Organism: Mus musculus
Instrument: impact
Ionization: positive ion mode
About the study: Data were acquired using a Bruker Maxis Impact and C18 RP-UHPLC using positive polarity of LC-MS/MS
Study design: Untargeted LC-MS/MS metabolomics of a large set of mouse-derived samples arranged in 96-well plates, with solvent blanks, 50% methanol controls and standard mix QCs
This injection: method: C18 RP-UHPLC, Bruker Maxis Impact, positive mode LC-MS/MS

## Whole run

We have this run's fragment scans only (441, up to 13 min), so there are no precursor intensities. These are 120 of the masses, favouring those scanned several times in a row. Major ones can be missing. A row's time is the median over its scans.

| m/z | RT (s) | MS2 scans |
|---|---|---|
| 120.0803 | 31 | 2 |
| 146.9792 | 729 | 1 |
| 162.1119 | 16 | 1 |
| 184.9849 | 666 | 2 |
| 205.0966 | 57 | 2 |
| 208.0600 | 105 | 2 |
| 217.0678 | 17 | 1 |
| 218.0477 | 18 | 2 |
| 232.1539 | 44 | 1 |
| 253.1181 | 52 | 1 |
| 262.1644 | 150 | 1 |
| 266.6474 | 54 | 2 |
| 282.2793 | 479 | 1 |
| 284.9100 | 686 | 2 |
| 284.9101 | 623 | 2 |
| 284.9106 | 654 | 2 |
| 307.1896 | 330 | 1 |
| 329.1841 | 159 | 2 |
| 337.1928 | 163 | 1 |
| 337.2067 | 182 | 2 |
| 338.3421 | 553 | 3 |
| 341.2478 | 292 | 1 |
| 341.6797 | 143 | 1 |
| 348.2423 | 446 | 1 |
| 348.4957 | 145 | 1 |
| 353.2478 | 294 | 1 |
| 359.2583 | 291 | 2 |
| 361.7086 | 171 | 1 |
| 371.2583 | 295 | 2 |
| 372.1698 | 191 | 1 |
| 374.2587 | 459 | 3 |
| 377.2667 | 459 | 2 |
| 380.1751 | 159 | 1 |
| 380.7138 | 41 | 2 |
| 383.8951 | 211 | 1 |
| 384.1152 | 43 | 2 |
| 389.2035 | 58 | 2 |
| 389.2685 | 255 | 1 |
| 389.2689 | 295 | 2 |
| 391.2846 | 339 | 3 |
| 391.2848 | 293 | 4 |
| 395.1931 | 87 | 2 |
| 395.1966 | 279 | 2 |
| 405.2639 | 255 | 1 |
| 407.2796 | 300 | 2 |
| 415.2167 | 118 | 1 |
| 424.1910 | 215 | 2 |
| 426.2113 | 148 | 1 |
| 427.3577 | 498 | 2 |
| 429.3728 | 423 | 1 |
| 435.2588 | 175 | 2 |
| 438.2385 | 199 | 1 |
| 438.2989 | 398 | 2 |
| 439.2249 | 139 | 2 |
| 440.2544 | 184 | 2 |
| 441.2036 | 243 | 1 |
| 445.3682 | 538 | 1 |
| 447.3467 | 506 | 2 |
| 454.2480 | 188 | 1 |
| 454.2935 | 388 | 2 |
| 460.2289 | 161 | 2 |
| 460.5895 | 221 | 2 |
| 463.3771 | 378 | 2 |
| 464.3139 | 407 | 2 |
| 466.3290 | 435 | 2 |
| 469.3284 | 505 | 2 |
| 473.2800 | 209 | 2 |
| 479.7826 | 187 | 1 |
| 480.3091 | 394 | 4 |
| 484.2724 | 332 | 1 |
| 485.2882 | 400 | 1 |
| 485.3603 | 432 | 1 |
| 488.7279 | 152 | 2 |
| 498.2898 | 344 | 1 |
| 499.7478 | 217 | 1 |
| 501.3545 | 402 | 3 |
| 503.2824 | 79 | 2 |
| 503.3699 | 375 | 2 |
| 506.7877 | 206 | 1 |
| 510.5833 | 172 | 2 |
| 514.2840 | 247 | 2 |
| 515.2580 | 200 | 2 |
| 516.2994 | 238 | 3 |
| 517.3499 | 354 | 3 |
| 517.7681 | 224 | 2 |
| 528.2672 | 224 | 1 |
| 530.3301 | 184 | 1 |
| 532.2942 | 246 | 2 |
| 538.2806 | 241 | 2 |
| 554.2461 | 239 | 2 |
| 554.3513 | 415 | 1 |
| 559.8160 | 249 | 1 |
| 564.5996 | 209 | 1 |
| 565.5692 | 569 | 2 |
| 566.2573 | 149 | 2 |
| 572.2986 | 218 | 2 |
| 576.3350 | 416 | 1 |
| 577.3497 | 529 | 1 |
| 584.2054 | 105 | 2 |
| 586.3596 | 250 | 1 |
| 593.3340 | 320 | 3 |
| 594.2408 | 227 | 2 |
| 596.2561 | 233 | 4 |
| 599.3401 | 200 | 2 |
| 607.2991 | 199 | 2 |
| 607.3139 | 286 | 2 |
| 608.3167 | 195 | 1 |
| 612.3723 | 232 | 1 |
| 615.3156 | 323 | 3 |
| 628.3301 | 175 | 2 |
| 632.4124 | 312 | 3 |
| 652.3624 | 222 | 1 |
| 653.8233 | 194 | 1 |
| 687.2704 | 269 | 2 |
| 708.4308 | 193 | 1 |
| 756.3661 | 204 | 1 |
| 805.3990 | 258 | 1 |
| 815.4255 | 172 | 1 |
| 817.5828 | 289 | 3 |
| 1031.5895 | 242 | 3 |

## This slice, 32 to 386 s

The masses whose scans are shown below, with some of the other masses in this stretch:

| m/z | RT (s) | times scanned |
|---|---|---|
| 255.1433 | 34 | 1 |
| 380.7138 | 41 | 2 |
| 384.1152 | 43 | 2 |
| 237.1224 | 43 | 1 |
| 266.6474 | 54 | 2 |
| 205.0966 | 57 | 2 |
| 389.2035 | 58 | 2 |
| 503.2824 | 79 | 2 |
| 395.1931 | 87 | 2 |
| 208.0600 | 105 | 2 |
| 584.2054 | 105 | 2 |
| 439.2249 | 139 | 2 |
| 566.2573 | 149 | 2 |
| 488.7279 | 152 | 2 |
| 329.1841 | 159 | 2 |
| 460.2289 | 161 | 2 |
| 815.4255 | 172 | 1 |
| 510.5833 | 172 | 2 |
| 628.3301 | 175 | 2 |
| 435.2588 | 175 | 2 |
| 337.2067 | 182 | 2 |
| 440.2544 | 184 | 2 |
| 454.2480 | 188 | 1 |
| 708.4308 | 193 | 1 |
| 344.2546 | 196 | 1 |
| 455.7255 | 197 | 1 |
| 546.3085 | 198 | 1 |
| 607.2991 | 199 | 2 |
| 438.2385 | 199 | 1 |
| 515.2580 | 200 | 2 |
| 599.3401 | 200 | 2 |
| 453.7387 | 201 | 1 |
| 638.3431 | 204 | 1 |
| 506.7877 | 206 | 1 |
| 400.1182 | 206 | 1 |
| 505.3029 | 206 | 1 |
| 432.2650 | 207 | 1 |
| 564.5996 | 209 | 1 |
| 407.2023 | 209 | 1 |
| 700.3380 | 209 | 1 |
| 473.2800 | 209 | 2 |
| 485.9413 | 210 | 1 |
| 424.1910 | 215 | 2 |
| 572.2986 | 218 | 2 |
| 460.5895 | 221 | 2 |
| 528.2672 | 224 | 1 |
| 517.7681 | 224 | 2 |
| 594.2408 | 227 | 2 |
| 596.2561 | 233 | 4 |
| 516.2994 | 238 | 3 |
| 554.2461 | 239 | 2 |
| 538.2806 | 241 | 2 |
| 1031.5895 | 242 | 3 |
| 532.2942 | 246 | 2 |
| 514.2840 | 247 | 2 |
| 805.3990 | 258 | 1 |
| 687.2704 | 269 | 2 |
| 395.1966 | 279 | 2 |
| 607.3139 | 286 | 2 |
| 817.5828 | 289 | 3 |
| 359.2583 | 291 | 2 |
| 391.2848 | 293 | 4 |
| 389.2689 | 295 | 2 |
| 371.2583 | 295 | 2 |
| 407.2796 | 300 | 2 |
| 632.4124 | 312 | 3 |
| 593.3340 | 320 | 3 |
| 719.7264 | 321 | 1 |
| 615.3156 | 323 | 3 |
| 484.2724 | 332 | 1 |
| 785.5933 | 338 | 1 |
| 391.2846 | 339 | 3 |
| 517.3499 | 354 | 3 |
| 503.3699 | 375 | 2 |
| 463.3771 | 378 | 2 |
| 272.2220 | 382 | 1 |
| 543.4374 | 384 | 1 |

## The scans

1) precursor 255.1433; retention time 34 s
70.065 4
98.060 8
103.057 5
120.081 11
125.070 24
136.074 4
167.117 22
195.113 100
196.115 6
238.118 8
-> By mass alone: 167.117 C9H15N2O+, 120.081 C8H10N+, 98.060 C5H8NO+. No formula scored well. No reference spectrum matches.

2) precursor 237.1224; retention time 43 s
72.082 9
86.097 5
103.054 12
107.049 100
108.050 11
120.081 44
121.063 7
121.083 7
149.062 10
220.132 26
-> C12H17N2O3+; most likely C12H16N2O3 as [M+H]+. No structure assigned. A better scan would help confirm this. Confidence 0.86.
Assigned peaks: m/z 86.097 C5H12N+ | m/z 103.054 C8H7+ | m/z 107.049 C7H7O+ | m/z 120.081 C8H10N+

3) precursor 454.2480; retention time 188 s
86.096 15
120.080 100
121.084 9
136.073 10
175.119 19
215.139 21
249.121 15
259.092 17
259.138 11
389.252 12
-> By mass alone: 120.080 C8H10N+, 86.096 C5H12N+. Often a marker: 120.080 (phenylalanine immonium); isomers are possible. No formula scored well. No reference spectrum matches.

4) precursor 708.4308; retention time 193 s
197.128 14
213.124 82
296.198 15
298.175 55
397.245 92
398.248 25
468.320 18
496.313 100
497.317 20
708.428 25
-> [M+H]+ of C34H57N7O9; probably CC(C)C(NC(=O)C(NC(=O)C1CCCN1C(=O)C(N)C(C)O)C(C)C)C(=O)NC(C(=O)N1CCCC1C(=O)N1CCCC1C(=O)O)C(C)C or a near isomer. Confidence 0.78. Likely class: Polypeptides.
Assigned peaks: m/z 197.128 C10H17N2O2+ | m/z 468.320 C28H42N3O3+ | m/z 708.428 precursor

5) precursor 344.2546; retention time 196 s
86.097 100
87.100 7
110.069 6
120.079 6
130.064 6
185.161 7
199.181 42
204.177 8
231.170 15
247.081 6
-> C17H34N3O4+; most likely C17H33N3O4 as [M+H]+. No structure assigned. A better scan would help confirm this. Confidence 0.71.
Ranked candidates for C17H33N3O4 [M+H]+: 0.15 Leu-Val-Ile, CCC(C)C(NC(=O)C(NC(=O)C(N)CC(C)C)C(C)C)C(=O)O | 0.05 Ile-Val-Leu, CCC(C)C(N)C(=O)NC(C(=O)NC(CC(C)C)C(=O)O)C(C)C | 0.04 Leu-Val-Leu, CC(C)CC(N)C(=O)NC(C(=O)NC(CC(C)C)C(=O)O)C(C)C | 0.04 Val-Ile-Ile, CCC(C)C(NC(=O)C(NC(=O)C(N)C(C)C)C(C)CC)C(=O)O | 0.72 something else
Assigned peaks: m/z 86.097 C5H12N+ | m/z 130.064 C9H8N+ | m/z 199.181 C11H23N2O+ | m/z 231.170 C11H23N2O3+

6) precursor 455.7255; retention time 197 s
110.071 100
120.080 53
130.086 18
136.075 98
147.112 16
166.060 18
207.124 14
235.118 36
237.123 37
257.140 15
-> By mass alone: 147.112 C6H15N2O2+, 136.075 C8H10NO+, 120.080 C8H10N+, 110.071 C5H8N3+. Often a marker: 136.075 (tyrosine immonium), 120.080 (phenylalanine immonium), 110.071 (histidine immonium); isomers are possible. No formula scored well. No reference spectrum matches.

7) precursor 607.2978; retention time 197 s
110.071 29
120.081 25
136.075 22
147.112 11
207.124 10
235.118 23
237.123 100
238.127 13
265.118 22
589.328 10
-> By mass alone: 147.112 C6H15N2O2+, 136.075 C8H10NO+, 120.081 C8H10N+. Often a marker: 136.075 (tyrosine immonium), 120.081 (phenylalanine immonium); isomers are possible. No formula scored well. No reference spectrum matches.

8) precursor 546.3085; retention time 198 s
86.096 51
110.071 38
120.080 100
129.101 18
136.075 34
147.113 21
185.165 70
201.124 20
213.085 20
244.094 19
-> Tentative composition C30H44NO8+. This spectrum alone may not be enough to confirm it.

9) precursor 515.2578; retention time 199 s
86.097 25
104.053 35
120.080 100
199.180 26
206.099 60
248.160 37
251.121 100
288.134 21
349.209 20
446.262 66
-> By mass alone: 120.080 C8H10N+, 86.097 C5H12N+. Often a marker: 120.080 (phenylalanine immonium), 86.097 (leucine or isoleucine immonium); isomers are possible. No formula scored well. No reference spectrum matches.

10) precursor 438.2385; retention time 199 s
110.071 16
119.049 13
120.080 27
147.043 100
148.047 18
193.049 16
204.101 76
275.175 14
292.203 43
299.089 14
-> [M+H]+ of C25H31N3O4; best candidate, uncertain: Dicoumaroyl Spermidine, O=C(C=Cc1ccc(O)cc1)NCCCCNCCCNC(=O)C=Cc1ccc(O)cc1. Confidence 0.56.
Ranked candidates for C25H31N3O4 [M+H]+: 0.56 Dicoumaroyl Spermidine, O=C(C=Cc1ccc(O)cc1)NCCCCNCCCNC(=O)C=Cc1ccc(O)cc1 | 0.14 O=C1CC(c2ccc(O)cc2)NCCCN(C(=O)C=Cc2ccc(O)cc2)CCCCN1 | 0.30 something else
Assigned peaks: m/z 110.071 C5H8N3+ | m/z 119.049 C8H7O+ | m/z 120.080 C8H10N+ | m/z 147.043 C9H7O2+ | m/z 193.049 C10H9O4+ | m/z 204.101 C12H14NO2+ | m/z 275.175 C16H23N2O2+ | m/z 292.203 C18H28O3+• | m/z 299.089 C15H13N3O4+•

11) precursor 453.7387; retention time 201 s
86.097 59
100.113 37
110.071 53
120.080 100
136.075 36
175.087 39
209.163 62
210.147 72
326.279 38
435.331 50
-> By mass alone: 136.075 C8H10NO+, 120.080 C8H10N+, 86.097 C5H12N+. Often a marker: 136.075 (tyrosine immonium), 120.080 (phenylalanine immonium), 86.097 (leucine or isoleucine immonium); isomers are possible. No formula scored well. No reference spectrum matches.

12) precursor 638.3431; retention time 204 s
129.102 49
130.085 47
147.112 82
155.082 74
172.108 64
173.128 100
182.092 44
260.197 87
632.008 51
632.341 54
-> By mass alone: 173.128 C8H17N2O2+, 155.082 C7H11N2O2+, 147.112 C6H15N2O2+, 129.102 C6H13N2O+. No formula scored well. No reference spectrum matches.

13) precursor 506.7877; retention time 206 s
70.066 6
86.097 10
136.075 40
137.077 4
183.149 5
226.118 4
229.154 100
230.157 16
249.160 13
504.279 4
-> By mass alone: 136.075 C8H10NO+, 86.097 C5H12N+. Often a marker: 136.075 (tyrosine immonium); isomers are possible. No formula scored well. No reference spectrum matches.

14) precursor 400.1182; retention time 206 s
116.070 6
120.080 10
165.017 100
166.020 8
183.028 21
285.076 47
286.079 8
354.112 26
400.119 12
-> Losses from the precursor: CH2O2 to 354.112. By mass alone: 120.080 C8H10N+, 116.070 C5H10NO2+. No formula scored well. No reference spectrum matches.

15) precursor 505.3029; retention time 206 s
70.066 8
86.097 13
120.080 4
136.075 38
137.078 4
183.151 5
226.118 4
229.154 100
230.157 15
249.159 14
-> [M+H]+ of C26H40N4O6; a weak lead is CCC(C)C(NC(=O)C1CCCN1C(=O)C(NC(=O)C(N)Cc1ccc(O)cc1)C(C)CC)C(=O)O or something close to it. Confidence 0.53.
Ranked candidates for C26H40N4O6 [M+H]+: 0.38 CCC(C)C(NC(=O)C1CCCN1C(=O)C(NC(=O)C(N)Cc1ccc(O)cc1)C(C)CC)C(=O)O | 0.03 CCC(C)C(NC(=O)C1CCCN1C(=O)C(CC(C)C)NC(=O)C(N)Cc1ccc(O)cc1)C(=O)O (in silico) | 0.03 CCC(C)C(NC(=O)C(N)Cc1ccc(O)cc1)C(=O)N1CCCC1C(=O)NC(CC(C)C)C(=O)O (in silico) | 0.56 something else
Assigned peaks: m/z 86.097 C5H12N+ | m/z 120.080 C8H10N+ | m/z 136.075 C8H10NO+ | m/z 226.118 C10H16N3O3+ | m/z 229.154 C11H21N2O3+ | m/z 249.159 C14H21N2O2+

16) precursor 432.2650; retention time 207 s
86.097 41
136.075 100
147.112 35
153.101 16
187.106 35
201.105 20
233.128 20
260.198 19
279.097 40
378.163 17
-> By mass alone: 147.112 C6H15N2O2+, 136.075 C8H10NO+, 86.097 C5H12N+. Often a marker: 136.075 (tyrosine immonium), 86.097 (leucine or isoleucine immonium); isomers are possible. No formula scored well. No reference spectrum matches.

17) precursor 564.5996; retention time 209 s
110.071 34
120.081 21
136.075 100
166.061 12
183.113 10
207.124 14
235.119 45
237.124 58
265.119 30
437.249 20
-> By mass alone: 136.075 C8H10NO+, 120.081 C8H10N+, 110.071 C5H8N3+. Often a marker: 136.075 (tyrosine immonium), 120.081 (phenylalanine immonium), 110.071 (histidine immonium); isomers are possible. No formula scored well. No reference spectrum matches.

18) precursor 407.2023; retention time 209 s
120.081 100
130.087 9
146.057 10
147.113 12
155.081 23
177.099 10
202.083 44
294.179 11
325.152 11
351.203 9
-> By mass alone: 147.113 C6H15N2O2+, 120.081 C8H10N+. Often a marker: 120.081 (phenylalanine immonium); isomers are possible. Formula candidates: C17H31N2O9+, score 0.27. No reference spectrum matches.

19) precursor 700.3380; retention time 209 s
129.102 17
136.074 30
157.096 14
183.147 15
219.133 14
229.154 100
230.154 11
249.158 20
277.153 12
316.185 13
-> By mass alone: 129.102 C6H13N2O+. No formula scored well. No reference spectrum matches.

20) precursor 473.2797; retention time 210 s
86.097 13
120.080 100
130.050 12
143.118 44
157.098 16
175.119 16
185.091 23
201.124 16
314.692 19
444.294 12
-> C22H41N4O5S+; most likely C22H40N4O5S as [M+H]+. No structure assigned. A better scan would help confirm this. Confidence 0.81.
Assigned peaks: m/z 86.097 C5H12N+ | m/z 120.080 C8H10N+ | m/z 130.050 C5H8NO3+ | m/z 143.118 C7H15N2O+ | m/z 157.098 C7H13N2O2+ | m/z 175.119 C6H15N4O2+ | m/z 185.091 C8H13N2O3+

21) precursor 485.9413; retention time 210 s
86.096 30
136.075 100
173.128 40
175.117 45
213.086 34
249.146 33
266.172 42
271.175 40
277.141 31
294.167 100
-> By mass alone: 136.075 C8H10NO+, 86.096 C5H12N+. Often a marker: 136.075 (tyrosine immonium), 86.096 (leucine or isoleucine immonium); isomers are possible. No formula scored well. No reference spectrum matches.

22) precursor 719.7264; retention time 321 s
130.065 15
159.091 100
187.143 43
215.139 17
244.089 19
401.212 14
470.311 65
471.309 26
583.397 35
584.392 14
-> By mass alone: 159.091 C10H11N2+, 130.065 C9H8N+. Often a marker: 159.091 (tryptophan immonium), 130.065 (indole methylene); isomers are possible. No formula scored well. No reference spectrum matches.

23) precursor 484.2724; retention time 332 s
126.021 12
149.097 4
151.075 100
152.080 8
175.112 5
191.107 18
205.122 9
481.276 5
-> C25H42NO6S+; most likely C25H41NO6S as [M+H]+. No structure assigned. Confidence 0.94. Likely class: Prenol lipids.
Ranked candidates for C25H41NO6S [M+H]+: 0.17 Cc1c(O)cc2c(c1C)OC(C)(CCCC(C)CCCC(C)C(=O)NCCS(=O)(=O)O)CC2 (in silico) | 0.83 something else
Assigned peaks: m/z 126.021 C2H8NO3S+ | m/z 151.075 C9H11O2+ | m/z 175.112 C12H15O+ | m/z 191.107 C12H15O2+ | m/z 205.122 C13H17O2+

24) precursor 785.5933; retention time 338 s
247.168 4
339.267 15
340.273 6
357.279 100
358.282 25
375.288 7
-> Composition C48H81O8+; not identified further. Confidence 1.00. Likely class: Steroids and steroid derivatives.
Assigned peaks: m/z 247.168 C16H23O2+ | m/z 339.267 C24H35O+ | m/z 357.279 C24H37O2+ | m/z 375.288 C24H39O3+

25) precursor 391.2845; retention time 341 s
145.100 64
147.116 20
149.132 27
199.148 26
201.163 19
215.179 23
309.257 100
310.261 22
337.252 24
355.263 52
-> Level 2: 12-Ketolithocholic acid | C24H38O4 | [M+H]+ | CC(CCC(=O)O)C1CCC2C3CCC4CC(O)CCC4(C)C3CC(=O)C12C. Belongs to Steroids and steroid derivatives.
Assigned peaks: m/z 145.100 C11H13+ | m/z 147.116 C11H15+ | m/z 149.132 C11H17+ | m/z 199.148 C15H19+ | m/z 201.163 C15H21+ | m/z 215.179 C16H23+ | m/z 309.257 C23H33+ | m/z 337.252 C24H33O+ (3 H2O lost) | m/z 355.263 C24H35O2+ (2 H2O lost)

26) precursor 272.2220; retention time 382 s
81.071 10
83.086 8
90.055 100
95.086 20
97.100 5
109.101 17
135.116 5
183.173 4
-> [M+H]+ of C15H29NO3; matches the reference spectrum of C(C)CCCCCCCCCC(=O)NC(C)C(=O)O. Chain isomers are possible.
Assigned peaks: m/z 83.086 C6H11+ | m/z 90.055 C3H8NO2+ | m/z 95.086 C7H11+ | m/z 97.100 C7H13+ | m/z 109.101 C8H13+ | m/z 183.173 C12H23O+ (C3H7NO2 lost)

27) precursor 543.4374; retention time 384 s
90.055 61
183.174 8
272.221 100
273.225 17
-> Elutes with scan 26, and the two masses fit one molecule, C15H29NO3, as [M+H]+ there and [2M+H]+ here. That would make the ion C30H59N2O6+.
Assigned peaks: m/z 90.055 C3H8NO2+ | m/z 183.174 C12H23O+ | m/z 272.221 C15H30NO3+

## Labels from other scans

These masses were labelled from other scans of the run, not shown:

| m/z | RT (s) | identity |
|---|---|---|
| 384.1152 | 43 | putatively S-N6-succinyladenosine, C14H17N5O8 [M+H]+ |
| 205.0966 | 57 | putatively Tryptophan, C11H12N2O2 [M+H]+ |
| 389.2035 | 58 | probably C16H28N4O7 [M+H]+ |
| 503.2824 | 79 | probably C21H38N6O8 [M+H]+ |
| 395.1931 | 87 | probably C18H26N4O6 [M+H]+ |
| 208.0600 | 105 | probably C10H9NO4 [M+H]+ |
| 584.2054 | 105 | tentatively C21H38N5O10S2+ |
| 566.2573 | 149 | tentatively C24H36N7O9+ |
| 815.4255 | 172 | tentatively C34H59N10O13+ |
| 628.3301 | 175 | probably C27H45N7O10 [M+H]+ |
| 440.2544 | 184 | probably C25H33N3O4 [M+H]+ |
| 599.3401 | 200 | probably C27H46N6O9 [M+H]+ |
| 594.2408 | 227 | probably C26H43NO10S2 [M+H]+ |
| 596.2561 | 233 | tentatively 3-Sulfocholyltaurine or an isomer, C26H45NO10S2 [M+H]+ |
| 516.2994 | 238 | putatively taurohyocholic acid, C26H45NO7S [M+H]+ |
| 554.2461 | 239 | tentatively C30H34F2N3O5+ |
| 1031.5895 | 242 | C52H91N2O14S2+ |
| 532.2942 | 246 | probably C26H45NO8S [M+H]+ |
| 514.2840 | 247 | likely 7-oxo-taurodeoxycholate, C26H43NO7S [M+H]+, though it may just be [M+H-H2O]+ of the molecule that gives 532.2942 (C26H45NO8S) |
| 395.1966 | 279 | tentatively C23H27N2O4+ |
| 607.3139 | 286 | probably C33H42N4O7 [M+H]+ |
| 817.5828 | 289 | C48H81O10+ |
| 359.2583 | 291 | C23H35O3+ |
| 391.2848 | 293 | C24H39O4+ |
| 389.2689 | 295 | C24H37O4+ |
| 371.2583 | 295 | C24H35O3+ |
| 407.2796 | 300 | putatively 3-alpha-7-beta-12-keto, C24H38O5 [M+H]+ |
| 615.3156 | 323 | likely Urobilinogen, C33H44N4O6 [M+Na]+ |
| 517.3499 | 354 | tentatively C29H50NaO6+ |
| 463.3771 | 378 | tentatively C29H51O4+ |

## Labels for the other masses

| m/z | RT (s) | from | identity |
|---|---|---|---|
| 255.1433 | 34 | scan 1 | unknown |
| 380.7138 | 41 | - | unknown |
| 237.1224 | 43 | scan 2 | probably C12H16N2O3 [M+H]+ |
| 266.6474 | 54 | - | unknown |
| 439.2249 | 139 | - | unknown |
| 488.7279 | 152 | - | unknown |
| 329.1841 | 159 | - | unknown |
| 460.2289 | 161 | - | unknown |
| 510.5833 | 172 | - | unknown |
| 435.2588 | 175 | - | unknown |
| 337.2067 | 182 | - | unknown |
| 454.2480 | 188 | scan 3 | unknown |
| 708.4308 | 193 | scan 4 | likely CC(C)C(NC(=O)C(NC(=O)C1CCCN1C(=O)C(N)C(C)O)C(C)C)C(=O)NC(C(=O)N1CCCC1C(=O)N1CCCC1C(=O)O)C(C)C or an isomer, C34H57N7O9 [M+H]+ |
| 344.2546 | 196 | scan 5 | probably C17H33N3O4 [M+H]+ |
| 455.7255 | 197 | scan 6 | unknown |
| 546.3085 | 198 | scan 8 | tentatively C30H44NO8+ |
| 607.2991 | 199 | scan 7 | unknown |
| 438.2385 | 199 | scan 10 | tentatively Dicoumaroyl Spermidine, C25H31N3O4 [M+H]+ |
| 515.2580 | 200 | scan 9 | unknown |
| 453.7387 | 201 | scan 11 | unknown |
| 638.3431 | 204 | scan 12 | unknown |
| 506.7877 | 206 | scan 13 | unknown |
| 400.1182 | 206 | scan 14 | unknown |
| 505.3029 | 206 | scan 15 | tentatively CCC(C)C(NC(=O)C1CCCN1C(=O)C(NC(=O)C(N)Cc1ccc(O)cc1)C(C)CC)C(=O)O or an isomer, C26H40N4O6 [M+H]+ |
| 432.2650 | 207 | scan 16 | unknown |
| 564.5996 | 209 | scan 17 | unknown |
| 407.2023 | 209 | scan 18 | unknown |
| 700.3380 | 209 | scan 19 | unknown |
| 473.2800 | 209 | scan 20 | probably C22H40N4O5S [M+H]+ |
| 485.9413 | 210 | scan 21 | unknown |
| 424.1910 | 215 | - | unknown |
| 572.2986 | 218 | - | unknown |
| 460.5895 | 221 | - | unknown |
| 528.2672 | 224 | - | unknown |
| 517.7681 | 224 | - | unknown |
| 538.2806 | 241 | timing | probably [M+Na]+ of the molecule that gives 516.2994 (putatively taurohyocholic acid) |
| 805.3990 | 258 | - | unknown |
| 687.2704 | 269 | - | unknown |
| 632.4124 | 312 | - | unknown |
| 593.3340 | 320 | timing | probably [M+H]+ of the molecule that gives 615.3156 (likely Urobilinogen) |
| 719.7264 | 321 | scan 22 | unknown |
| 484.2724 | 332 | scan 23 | probably C25H41NO6S [M+H]+ |
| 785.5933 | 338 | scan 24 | C48H81O8+ |
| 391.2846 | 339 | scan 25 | putatively 12-Ketolithocholic acid, C24H38O4 [M+H]+ |
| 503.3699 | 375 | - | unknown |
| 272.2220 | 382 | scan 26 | putatively CCCCCCCCCCCC(=O)NC(C)C(=O)O or an isomer, C15H29NO3 [M+H]+ |
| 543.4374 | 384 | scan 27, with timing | probably [2M+H]+ of the molecule that gives 272.2220 (putatively CCCCCCCCCCCC(=O)NC(C)C(=O)O or an isomer) |

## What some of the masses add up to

- At 238 s, 2 masses probably come from one molecule, putatively taurohyocholic acid (C26H45NO7S): 516.2994 [M+H]+ and 538.2806 [M+Na]+.
- At 323 s, 2 masses probably come from one molecule, likely Urobilinogen (C33H44N4O6): 615.3156 [M+Na]+ and 593.3340 [M+H]+.
- At 382 s, 2 masses probably come from one molecule, putatively CCCCCCCCCCCC(=O)NC(C)C(=O)O or an isomer (C15H29NO3): 272.2220 [M+H]+ and 543.4374 [2M+H]+.